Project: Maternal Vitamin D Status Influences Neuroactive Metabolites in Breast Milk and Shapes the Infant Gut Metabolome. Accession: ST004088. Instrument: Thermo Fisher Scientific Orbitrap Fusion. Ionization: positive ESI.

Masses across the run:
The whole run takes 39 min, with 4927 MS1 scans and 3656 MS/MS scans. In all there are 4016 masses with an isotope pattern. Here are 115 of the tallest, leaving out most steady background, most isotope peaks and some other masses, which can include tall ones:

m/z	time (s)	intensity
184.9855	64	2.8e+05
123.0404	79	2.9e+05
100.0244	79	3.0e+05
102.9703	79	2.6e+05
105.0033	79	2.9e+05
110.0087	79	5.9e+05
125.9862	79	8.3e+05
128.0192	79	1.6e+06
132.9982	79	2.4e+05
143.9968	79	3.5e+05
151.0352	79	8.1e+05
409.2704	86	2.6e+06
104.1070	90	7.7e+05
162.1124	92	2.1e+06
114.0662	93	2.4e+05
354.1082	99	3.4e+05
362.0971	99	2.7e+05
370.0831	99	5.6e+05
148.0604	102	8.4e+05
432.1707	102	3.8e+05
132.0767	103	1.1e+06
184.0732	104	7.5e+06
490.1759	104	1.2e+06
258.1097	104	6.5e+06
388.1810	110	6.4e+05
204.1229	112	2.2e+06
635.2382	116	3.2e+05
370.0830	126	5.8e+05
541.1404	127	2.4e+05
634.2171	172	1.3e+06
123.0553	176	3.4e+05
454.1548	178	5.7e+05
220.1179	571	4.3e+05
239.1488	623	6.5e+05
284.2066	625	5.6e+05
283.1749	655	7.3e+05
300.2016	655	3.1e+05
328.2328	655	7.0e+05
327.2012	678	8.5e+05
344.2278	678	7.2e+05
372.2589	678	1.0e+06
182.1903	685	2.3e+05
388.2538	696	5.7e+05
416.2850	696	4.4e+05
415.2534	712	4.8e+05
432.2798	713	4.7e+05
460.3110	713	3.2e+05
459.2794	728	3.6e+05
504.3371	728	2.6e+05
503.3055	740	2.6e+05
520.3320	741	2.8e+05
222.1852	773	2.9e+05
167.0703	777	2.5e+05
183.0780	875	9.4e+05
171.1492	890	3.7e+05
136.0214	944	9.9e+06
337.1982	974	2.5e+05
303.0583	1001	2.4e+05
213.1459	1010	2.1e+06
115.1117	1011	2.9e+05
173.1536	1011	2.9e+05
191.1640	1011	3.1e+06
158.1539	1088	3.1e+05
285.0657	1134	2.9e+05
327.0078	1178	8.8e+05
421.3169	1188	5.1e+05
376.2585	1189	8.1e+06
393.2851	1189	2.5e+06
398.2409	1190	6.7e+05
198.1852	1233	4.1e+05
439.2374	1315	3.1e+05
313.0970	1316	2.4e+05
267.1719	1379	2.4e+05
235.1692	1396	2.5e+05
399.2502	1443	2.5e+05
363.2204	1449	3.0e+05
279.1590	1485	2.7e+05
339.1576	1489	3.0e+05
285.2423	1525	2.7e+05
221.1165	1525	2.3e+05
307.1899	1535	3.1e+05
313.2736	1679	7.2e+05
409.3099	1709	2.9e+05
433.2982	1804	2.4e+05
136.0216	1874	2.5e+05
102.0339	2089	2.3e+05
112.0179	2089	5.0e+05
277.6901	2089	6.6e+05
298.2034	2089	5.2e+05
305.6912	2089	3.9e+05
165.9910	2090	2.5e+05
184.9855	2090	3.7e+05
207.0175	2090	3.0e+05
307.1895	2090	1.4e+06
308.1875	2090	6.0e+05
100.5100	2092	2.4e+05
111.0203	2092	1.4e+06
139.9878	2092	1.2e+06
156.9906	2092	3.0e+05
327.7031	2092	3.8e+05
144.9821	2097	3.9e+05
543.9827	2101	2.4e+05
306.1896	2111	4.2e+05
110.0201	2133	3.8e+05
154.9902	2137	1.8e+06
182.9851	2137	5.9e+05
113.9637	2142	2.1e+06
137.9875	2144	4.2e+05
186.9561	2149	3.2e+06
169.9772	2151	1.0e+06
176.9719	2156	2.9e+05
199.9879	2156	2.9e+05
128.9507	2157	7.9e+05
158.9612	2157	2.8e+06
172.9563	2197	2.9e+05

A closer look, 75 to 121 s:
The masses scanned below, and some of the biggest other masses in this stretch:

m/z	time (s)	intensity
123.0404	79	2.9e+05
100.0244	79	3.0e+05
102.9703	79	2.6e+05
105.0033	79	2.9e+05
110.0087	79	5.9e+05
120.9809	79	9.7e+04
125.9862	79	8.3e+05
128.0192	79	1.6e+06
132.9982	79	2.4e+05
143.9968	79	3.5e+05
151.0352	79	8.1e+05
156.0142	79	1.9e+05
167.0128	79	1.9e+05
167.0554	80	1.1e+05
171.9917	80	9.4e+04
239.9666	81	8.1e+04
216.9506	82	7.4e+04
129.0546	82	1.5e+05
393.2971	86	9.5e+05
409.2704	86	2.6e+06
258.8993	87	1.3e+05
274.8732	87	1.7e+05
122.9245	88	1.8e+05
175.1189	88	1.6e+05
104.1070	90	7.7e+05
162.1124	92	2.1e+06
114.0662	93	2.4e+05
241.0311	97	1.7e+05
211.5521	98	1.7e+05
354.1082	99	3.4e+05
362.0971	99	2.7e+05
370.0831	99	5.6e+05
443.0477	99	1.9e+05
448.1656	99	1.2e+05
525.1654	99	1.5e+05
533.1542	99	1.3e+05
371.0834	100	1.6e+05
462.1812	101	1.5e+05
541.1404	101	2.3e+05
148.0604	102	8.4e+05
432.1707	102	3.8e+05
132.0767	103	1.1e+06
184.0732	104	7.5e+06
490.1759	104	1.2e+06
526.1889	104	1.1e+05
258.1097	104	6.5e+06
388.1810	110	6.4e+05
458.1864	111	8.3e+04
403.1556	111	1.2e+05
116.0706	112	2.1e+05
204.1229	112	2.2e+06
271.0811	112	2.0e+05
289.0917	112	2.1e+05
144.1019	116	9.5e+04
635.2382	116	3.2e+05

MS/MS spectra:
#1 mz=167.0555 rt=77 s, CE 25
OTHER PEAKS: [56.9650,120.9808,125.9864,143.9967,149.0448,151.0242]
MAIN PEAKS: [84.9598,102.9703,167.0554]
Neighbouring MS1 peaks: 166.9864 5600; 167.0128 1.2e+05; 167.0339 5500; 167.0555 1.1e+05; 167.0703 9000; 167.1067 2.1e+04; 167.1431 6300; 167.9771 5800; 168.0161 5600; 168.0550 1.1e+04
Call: Likely siloxane background ion. A better scan would help confirm this. The spectrum may be mixed.

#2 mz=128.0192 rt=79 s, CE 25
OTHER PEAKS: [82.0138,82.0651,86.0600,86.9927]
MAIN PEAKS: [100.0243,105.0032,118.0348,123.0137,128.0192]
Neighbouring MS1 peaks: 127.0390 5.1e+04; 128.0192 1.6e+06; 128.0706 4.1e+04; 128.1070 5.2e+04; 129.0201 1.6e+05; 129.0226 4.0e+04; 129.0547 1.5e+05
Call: Probably not a sample metabolite as such: magnesium adduct ion, MgC3H6NO3+.

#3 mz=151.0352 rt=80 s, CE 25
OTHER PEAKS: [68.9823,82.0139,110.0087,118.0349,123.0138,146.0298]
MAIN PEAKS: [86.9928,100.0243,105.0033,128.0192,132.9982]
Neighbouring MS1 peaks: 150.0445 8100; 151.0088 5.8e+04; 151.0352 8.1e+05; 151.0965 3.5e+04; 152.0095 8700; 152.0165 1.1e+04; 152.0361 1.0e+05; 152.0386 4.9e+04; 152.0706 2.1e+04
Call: Probably not a sample metabolite as such: magnesium adduct ion, MgC5H7N2O2+.

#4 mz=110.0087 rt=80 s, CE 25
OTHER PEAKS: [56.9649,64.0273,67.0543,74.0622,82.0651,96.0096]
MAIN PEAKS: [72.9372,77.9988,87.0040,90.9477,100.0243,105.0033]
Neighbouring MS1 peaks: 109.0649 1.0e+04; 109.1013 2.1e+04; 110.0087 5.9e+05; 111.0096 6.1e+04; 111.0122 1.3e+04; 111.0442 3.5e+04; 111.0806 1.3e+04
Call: Probably not a sample metabolite as such: magnesium adduct ion, MgC3H4NO2+. A better scan would help confirm this.

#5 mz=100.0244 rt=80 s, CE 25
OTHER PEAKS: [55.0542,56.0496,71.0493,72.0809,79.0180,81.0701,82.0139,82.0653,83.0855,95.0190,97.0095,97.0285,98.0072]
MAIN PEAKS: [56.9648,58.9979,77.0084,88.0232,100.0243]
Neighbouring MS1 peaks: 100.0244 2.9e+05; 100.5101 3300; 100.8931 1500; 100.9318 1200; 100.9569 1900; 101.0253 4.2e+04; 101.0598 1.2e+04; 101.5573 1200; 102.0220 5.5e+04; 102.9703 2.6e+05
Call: Probably not a sample metabolite as such: magnesium adduct ion, MgC2H6NO2+.

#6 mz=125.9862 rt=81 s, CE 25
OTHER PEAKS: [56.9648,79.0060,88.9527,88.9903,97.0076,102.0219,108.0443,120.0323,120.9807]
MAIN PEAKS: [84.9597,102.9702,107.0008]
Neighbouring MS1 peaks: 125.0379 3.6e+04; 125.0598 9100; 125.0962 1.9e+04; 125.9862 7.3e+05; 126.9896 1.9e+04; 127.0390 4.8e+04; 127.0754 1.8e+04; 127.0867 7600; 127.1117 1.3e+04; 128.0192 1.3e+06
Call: Probably not a sample metabolite as such: calcium adduct ion, CaC3H4NO2+.

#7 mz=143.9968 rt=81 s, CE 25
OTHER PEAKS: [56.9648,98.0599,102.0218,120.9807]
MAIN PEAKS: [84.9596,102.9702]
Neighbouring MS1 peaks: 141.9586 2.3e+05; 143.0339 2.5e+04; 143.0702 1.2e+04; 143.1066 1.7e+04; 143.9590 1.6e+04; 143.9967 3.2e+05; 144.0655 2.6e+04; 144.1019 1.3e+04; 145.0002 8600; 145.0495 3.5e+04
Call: Probably not a sample metabolite as such: calcium adduct ion, CaC4H5N2Na+.

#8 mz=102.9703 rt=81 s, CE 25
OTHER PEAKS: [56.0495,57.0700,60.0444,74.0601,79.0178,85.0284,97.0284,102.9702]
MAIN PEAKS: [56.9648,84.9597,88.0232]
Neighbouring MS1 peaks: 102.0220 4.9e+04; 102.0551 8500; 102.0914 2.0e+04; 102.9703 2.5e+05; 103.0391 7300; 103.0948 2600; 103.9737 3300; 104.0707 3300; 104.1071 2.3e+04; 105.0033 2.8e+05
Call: Mass differences fit H2O to 84.9597, CH2O2 to 56.9648.

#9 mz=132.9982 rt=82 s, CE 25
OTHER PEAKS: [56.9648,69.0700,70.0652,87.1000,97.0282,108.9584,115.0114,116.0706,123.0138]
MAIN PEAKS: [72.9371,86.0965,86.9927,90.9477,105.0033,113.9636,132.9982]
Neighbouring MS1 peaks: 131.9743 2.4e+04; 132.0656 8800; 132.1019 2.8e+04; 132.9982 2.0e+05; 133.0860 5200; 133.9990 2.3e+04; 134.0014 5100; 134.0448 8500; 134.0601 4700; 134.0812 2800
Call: Mass differences fit CO to 105.0033, CH2O2 to 86.9927.

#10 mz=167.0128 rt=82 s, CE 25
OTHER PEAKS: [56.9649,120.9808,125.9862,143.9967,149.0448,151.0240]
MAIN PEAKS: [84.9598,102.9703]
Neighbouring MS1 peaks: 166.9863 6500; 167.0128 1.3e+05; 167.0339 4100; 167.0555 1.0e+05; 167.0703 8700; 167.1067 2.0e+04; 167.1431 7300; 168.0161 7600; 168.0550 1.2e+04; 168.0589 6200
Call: Probably not a sample metabolite as such: calcium adduct ion, CaC5H7N2O2+. The spectrum may be mixed.

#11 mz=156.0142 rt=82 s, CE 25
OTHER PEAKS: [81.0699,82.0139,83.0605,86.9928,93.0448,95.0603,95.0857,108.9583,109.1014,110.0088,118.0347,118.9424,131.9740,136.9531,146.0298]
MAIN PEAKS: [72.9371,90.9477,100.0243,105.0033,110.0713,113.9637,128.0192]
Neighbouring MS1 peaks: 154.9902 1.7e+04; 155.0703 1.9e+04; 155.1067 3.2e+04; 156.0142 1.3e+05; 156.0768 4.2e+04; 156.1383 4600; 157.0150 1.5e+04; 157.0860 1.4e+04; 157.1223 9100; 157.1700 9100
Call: Mass differences fit CO to 128.0192, CH2O2 to 110.0088.

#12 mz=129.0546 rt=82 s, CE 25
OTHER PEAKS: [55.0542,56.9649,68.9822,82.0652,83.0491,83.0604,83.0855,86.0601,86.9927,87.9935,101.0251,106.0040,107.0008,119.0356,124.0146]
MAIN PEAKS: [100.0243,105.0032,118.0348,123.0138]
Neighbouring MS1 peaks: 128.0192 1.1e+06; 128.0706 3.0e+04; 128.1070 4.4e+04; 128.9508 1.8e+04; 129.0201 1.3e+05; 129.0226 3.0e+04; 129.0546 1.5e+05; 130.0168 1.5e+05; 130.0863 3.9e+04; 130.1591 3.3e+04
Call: Best ion formula, uncertain: C6H9O3+. Much of the strong signal is not assigned to this ion. The spectrum may be mixed.

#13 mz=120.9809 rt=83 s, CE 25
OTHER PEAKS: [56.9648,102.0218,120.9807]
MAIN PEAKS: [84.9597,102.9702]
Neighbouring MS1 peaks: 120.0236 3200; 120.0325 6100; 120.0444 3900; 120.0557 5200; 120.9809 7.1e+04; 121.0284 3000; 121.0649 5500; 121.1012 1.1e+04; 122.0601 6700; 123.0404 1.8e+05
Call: Likely inorganic or metal-containing ion. A better scan would help confirm this.

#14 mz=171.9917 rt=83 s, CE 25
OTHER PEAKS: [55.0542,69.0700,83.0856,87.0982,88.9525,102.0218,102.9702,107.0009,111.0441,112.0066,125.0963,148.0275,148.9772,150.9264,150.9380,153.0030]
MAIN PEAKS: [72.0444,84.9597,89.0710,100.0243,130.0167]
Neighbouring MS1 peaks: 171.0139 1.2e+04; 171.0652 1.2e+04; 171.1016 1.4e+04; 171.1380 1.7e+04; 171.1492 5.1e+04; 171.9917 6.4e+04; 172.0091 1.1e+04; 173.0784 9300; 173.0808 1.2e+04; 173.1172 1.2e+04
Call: Unknown.

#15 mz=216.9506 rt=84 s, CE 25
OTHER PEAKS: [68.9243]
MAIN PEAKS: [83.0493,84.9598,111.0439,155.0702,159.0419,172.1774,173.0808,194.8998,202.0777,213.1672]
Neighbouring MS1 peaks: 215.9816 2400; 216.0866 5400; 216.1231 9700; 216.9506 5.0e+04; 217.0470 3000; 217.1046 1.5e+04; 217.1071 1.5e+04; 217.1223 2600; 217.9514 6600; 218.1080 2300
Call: Likely inorganic or metal-containing ion. A better scan would help confirm this.

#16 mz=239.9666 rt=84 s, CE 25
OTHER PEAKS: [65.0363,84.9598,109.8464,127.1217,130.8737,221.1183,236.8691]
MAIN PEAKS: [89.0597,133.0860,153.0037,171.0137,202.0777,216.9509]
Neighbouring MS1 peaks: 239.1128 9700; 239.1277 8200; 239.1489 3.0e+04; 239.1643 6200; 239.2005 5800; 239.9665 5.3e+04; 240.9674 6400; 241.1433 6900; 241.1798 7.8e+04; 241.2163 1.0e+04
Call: Likely inorganic or metal-containing ion. A better scan would help confirm this.

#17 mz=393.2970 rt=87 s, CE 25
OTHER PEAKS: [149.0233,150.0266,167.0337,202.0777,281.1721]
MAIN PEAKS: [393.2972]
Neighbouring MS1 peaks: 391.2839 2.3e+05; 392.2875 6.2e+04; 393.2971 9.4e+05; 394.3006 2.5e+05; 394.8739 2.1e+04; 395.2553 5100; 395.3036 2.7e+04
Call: [M+Na]+ of C22H42O4, probably Di(2-ethylhexyl) adipate, CCCCC(CC)COC(=O)CCCCC(=O)OCC(CC)CCCC.

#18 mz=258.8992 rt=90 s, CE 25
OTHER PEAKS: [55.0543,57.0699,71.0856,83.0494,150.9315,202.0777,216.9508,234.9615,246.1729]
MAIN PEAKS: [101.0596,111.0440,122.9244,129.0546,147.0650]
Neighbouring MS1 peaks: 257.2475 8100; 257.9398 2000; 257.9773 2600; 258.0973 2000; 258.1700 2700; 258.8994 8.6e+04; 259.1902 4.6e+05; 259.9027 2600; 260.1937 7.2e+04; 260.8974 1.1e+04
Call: Low-mass fragments fit 57.0699 C4H9+, 55.0543 C4H7+. The spectrum may be mixed.

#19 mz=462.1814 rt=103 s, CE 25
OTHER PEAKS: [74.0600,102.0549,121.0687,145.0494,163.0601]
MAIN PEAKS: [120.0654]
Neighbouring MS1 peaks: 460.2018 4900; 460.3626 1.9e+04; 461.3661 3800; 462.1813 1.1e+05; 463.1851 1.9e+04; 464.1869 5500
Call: Low-mass fragments fit 163.0601 C6H11O5+, 120.0654 C4H10NO3+, 102.0549 C4H8NO2+, 74.0600 C3H8NO+. Ranked ion formulas (unconfirmed): C16H32NO14+ 0.85.

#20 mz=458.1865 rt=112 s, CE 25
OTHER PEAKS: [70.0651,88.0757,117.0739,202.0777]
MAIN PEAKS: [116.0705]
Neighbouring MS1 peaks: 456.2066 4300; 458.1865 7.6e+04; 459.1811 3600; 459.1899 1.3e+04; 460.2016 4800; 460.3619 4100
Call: Composition C17H32NO13+; not identified further.
Assigned peaks:
70.0651 = C4H8N+
116.0705 = C5H10NO2+

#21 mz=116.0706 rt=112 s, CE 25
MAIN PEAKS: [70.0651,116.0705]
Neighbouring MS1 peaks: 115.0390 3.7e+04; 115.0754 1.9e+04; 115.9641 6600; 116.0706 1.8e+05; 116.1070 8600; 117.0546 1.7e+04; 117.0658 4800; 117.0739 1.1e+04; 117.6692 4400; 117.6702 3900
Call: Composition C5H10NO2+; not identified further. Class: Carboxylic acids and derivatives.
Candidates for C5H9NO2 [M+H]+, with the chance of each:
34% Proline, O=C(O)C1CCCN1
66% none of these
Assigned peaks:
70.0651 = C4H8N+
116.0705 = C5H10NO2+ (precursor)

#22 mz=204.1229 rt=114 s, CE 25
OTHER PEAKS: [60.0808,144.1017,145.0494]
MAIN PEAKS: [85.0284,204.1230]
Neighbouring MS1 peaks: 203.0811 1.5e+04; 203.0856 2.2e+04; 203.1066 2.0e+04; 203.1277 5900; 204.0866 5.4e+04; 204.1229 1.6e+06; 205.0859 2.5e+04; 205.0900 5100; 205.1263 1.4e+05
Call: Composition C9H18NO4+; not identified further. Class: Carboxylic acids and derivatives.
Assigned peaks:
60.0808 = C3H10N+
85.0284 = C4H5O2+
144.1017 = C7H14NO2+
145.0494 = C6H9O4+
204.1230 = C9H18NO4+ (precursor)

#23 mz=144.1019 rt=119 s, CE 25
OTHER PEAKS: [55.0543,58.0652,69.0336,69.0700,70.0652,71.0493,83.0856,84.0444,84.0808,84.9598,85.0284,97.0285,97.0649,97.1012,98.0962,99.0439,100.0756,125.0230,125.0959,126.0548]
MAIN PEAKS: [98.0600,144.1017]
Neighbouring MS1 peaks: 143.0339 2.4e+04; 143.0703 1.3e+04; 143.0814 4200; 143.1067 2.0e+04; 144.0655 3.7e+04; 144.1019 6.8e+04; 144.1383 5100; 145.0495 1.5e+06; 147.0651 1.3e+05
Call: Best ion formula, uncertain: C7H14NO2+.
Assigned peaks:
55.0543 = C4H7+
58.0652 = C3H8N+
69.0336 = C4H5O+
69.0700 = C5H9+
70.0652 = C4H8N+
71.0493 = C4H7O+
83.0856 = C6H11+
84.0444 = C4H6NO+
84.0808 = C5H10N+
85.0284 = C4H5O2+
97.0649 = C6H9O+
98.0600 = C5H8NO+
98.0962 = C6H12N+
99.0439 = C5H7O2+
100.0756 = C5H10NO+
144.1017 = C7H14NO2+ (precursor)

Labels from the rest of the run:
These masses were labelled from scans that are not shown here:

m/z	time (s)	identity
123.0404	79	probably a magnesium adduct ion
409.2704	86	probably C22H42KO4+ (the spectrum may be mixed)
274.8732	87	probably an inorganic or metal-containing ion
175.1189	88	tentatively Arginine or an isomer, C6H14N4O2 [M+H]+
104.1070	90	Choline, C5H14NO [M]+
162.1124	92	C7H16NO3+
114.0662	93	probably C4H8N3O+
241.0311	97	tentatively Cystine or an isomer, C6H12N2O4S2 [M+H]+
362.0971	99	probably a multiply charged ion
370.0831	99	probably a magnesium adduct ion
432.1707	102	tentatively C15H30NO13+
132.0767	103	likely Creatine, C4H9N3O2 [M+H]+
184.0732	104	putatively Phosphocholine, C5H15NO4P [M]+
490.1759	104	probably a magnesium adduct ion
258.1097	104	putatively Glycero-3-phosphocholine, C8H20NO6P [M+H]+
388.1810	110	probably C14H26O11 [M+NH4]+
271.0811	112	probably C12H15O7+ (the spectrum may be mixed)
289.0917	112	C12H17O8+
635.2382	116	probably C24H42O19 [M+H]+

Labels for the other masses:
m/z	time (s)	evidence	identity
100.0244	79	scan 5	probably a magnesium adduct ion
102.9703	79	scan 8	unassigned
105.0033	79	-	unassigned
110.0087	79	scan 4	probably a magnesium adduct ion
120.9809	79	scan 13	probably an inorganic or metal-containing ion
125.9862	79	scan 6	probably a calcium adduct ion
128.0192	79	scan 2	probably a magnesium adduct ion
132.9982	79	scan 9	unassigned
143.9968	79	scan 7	probably a calcium adduct ion
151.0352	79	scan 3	probably a magnesium adduct ion
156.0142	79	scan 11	unassigned
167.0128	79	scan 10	probably a calcium adduct ion
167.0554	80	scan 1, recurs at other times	probably a siloxane background ion (perhaps background, or a peak's tail)
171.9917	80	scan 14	unassigned
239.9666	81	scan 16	probably an inorganic or metal-containing ion
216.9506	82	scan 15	probably an inorganic or metal-containing ion
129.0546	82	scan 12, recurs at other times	tentatively C6H9O3+ (the spectrum may be mixed) (perhaps background, or a peak's tail)
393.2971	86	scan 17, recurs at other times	likely Di(2-ethylhexyl) adipate, C22H42O4 [M+Na]+, usually a lab contaminant (perhaps background, or a peak's tail)
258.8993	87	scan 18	unassigned
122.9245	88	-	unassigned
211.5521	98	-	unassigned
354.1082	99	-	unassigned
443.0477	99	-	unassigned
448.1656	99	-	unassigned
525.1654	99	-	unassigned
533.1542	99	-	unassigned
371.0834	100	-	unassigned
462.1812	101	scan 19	unassigned
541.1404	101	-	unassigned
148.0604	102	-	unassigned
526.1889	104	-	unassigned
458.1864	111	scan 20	C17H32NO13+
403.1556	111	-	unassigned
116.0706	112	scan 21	C5H10NO2+
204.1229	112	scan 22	C9H18NO4+
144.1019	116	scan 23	tentatively C7H14NO2+